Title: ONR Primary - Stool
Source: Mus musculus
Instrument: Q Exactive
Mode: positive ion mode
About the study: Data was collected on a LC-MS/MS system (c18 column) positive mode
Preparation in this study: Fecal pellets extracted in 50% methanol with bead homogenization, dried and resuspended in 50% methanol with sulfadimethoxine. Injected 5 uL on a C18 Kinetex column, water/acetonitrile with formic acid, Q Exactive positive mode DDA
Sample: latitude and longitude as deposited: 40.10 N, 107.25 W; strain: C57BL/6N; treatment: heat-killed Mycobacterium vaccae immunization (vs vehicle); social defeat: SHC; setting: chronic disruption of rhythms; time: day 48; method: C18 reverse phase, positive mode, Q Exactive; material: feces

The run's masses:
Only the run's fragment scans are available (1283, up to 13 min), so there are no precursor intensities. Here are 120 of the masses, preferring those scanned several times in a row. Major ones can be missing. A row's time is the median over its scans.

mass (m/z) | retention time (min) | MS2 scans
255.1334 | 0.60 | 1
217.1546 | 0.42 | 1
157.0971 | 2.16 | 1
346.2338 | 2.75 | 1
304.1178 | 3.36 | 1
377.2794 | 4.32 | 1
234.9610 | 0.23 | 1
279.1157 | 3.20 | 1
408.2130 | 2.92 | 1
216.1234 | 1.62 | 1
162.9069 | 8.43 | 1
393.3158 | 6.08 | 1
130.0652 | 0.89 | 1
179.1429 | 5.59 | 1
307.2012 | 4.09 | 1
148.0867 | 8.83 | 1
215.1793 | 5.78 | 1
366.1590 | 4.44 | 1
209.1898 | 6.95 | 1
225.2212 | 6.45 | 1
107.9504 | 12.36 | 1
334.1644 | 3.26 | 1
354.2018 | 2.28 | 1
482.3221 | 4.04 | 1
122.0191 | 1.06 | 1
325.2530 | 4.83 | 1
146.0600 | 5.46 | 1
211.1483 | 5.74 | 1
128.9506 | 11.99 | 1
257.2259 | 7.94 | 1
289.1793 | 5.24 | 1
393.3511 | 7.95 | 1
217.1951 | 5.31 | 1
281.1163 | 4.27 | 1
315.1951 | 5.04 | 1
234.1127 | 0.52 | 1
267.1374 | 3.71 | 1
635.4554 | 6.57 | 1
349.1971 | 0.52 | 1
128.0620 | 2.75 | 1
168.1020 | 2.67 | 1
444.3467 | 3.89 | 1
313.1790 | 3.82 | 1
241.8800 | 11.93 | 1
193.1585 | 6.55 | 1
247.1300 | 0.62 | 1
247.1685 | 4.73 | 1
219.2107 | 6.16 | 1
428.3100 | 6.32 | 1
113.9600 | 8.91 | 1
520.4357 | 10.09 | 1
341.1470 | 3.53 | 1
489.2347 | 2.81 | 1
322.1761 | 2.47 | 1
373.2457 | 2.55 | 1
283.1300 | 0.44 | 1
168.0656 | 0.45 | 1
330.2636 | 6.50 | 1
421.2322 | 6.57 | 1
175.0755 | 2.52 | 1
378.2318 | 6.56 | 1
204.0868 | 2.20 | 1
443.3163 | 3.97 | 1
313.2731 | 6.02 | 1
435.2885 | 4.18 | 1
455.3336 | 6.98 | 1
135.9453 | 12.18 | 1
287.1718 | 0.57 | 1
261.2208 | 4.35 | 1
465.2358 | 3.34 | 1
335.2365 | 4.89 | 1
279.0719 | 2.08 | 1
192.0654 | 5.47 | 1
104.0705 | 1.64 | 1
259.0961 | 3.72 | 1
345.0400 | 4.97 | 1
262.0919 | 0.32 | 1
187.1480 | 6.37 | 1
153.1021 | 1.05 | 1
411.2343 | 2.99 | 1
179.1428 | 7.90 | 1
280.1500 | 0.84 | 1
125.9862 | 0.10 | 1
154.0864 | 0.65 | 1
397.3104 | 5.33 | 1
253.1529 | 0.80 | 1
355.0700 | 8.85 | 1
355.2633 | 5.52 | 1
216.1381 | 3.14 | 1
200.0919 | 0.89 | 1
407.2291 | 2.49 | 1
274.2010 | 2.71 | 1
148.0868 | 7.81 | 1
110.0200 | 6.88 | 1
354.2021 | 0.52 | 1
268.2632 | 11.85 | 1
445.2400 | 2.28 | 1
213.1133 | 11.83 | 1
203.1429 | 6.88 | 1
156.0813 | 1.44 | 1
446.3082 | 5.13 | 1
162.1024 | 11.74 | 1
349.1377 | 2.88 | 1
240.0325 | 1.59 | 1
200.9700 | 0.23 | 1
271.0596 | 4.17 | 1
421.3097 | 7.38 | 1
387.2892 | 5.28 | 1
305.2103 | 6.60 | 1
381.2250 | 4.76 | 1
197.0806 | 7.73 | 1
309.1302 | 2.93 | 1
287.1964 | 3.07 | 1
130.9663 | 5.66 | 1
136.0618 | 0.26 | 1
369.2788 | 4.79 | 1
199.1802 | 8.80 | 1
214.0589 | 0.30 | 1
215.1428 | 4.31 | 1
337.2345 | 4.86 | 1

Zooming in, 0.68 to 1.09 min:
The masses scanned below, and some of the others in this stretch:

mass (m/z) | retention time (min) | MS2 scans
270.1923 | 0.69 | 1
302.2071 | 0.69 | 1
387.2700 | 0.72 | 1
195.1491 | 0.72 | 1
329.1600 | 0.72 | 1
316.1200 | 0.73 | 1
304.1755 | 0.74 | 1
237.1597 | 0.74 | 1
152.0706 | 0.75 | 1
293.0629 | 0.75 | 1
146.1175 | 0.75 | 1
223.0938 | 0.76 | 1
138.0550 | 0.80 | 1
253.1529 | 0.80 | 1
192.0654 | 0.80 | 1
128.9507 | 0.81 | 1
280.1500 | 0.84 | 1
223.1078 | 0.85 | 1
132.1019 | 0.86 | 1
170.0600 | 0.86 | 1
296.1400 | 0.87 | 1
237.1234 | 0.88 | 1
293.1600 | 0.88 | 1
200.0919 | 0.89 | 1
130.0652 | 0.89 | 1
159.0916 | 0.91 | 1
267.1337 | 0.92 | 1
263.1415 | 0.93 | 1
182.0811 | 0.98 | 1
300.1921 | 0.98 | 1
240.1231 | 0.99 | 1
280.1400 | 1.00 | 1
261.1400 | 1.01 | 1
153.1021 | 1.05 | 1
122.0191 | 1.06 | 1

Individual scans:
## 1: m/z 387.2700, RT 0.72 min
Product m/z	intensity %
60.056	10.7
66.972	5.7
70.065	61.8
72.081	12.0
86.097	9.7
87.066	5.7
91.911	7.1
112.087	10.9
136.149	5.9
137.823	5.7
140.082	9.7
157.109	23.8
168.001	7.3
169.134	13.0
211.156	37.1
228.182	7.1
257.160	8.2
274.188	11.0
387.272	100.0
C17H35N6O4+; most likely C17H34N6O4 as [M+H]+. No structure assigned. Likely class: Polypeptides.
Ranked candidates for C17H34N6O4 [M+H]+: Arg-Val-Ile, CCC(C)C(NC(=O)C(NC(=O)C(N)CCCN=C(N)N)C(C)C)C(=O)O 0.18; Arg-Val-Leu, CC(C)CC(NC(=O)C(NC(=O)C(N)CCCN=C(N)N)C(C)C)C(=O)O 0.05; other 0.77

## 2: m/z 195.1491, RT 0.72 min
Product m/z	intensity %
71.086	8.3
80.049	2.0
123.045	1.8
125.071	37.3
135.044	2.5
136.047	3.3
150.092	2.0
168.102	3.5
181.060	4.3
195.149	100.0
Ion formula C11H19N2O+; adduct and structure open.

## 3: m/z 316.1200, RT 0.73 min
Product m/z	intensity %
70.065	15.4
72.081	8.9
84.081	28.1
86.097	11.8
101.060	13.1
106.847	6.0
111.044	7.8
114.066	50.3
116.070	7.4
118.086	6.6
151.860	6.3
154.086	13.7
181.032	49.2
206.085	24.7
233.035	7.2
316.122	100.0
By mass alone: 154.086 C8H12NO2+, 114.066 C4H8N3O+, 101.060 C5H9O2+, 84.081 C5H10N+, 70.065 C4H8N+.

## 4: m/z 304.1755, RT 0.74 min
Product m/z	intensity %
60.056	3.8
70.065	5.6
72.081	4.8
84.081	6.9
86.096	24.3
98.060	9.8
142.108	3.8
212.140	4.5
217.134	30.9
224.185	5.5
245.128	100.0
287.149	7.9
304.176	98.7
C15H22N5O2+; most likely C15H21N5O2 as [M+H]+. No structure assigned.
Ranked candidates for C15H21N5O2 [M+H]+: N=C(N)NCCCC1NC(=O)C(Cc2ccccc2)NC1=O 0.35; other 0.65

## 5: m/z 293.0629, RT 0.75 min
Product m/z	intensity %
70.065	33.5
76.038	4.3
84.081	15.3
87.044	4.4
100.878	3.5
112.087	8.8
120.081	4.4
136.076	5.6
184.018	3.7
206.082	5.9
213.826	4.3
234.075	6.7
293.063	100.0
By mass alone: 112.087 C5H10N3+, 87.044 C4H7O2+, 84.081 C5H10N+, 70.065 C4H8N+.

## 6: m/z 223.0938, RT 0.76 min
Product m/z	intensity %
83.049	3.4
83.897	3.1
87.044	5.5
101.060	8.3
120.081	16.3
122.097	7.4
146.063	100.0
By mass alone: 120.081 C8H10N+, 101.060 C5H9O2+, 87.044 C4H7O2+.

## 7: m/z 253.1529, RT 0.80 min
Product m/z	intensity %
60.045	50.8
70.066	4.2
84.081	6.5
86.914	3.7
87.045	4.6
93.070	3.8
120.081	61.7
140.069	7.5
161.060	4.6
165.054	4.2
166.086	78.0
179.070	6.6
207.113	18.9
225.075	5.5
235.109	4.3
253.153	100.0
C11H22N2NaO3+; most likely C11H22N2O3 as [M+Na]+. No structure assigned. Likely class: Carboxylic acids and derivatives.

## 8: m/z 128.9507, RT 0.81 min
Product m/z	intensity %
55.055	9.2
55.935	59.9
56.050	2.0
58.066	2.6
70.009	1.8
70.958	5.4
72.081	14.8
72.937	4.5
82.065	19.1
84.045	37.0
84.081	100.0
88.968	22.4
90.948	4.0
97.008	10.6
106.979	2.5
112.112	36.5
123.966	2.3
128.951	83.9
Not annotated.

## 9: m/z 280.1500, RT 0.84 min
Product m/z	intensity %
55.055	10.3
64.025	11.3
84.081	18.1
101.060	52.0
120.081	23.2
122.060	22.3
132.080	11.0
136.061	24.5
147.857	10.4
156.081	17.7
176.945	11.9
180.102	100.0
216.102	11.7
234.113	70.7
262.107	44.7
By mass alone: 101.060 C5H9O2+, 84.081 C5H10N+, 55.055 C4H7+.

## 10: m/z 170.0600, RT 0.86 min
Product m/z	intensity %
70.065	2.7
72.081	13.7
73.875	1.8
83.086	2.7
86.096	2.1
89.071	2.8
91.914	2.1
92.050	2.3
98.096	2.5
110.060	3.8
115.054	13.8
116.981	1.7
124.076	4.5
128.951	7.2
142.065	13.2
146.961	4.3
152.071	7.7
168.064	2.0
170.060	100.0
Mass differences fit CO to 142.065. Ion formula C11H8NO+; adduct and structure open.

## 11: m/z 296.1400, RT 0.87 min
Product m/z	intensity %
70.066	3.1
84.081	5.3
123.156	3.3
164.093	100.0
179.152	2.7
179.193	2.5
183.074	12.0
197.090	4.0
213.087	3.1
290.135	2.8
By mass alone: 164.093 C7H10N5+, 84.081 C5H10N+.

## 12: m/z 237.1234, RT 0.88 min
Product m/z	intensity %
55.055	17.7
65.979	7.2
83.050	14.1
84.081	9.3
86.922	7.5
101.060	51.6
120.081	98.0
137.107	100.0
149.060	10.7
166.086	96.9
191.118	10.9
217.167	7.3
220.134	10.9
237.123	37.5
C12H17N2O3+; most likely C12H16N2O3 as [M+H]+. No structure assigned.

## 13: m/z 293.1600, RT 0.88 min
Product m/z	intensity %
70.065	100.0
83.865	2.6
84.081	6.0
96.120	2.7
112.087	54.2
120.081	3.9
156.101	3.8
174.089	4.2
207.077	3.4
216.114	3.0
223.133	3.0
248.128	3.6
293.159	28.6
Best ion formula, uncertain: C14H21N4O3+.

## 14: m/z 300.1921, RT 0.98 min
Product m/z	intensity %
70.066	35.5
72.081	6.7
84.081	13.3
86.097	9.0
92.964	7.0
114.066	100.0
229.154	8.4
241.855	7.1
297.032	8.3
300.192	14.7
C14H26N3O4+; most likely C14H25N3O4 as [M+H]+. No structure assigned.

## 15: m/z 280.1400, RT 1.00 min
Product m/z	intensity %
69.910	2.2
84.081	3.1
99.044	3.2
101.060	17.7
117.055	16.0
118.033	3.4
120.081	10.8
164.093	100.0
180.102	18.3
[M+H]+ of C12H17N5O3; best candidate, uncertain: N6-Ethyl-deoxyadenosine, CCNc1ncnc2c1ncn2C1CC(O)C(CO)O1. Likely class: Purine nucleosides.
Ranked candidates for C12H17N5O3 [M+H]+: N6-Ethyl-deoxyadenosine, CCNc1ncnc2c1ncn2C1CC(O)C(CO)O1 0.51; other 0.49

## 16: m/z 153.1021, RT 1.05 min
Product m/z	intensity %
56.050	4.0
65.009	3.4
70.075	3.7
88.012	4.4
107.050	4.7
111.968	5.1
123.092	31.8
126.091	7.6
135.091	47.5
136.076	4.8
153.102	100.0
Ion formula C8H13N2O+; adduct and structure open.
Ranked candidates for C8H12N2O [M+H]+: 2-(3,6-dimethylpyrazin-2-yl)ethanol, Cc1cnc(C)c(CCO)n1 0.12; Cc1cnc(CCO)c(C)n1 (in silico) 0.04; other 0.84

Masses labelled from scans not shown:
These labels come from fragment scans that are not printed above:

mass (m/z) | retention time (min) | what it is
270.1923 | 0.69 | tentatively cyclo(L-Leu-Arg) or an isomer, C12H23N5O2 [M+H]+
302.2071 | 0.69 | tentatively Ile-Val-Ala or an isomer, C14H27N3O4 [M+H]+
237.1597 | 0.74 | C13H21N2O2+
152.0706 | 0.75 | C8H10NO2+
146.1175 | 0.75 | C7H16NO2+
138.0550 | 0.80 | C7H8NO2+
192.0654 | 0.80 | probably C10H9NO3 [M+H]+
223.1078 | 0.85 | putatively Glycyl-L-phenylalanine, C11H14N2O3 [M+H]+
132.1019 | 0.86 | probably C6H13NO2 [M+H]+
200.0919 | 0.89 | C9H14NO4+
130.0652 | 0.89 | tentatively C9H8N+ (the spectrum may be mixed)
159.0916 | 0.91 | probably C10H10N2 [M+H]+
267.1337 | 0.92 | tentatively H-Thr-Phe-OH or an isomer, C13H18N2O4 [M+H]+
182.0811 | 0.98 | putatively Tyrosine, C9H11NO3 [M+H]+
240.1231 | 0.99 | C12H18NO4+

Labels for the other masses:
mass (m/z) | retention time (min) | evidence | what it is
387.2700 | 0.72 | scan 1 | probably C17H34N6O4 [M+H]+
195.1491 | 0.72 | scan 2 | C11H19N2O+
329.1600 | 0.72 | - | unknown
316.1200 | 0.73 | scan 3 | unknown
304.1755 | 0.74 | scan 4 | probably C15H21N5O2 [M+H]+
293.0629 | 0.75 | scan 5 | unknown
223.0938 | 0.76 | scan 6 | unknown
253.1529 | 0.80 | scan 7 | probably C11H22N2O3 [M+Na]+
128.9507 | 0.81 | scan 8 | unknown
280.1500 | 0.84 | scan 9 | unknown
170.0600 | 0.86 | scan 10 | probably C11H8NO+
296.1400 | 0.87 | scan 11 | unknown
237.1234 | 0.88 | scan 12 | probably C12H16N2O3 [M+H]+
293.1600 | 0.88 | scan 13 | tentatively C14H21N4O3+
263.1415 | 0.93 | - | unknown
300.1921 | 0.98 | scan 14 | probably C14H25N3O4 [M+H]+
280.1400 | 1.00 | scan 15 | tentatively N6-Ethyl-deoxyadenosine, C12H17N5O3 [M+H]+
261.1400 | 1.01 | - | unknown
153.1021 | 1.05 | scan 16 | C8H13N2O+
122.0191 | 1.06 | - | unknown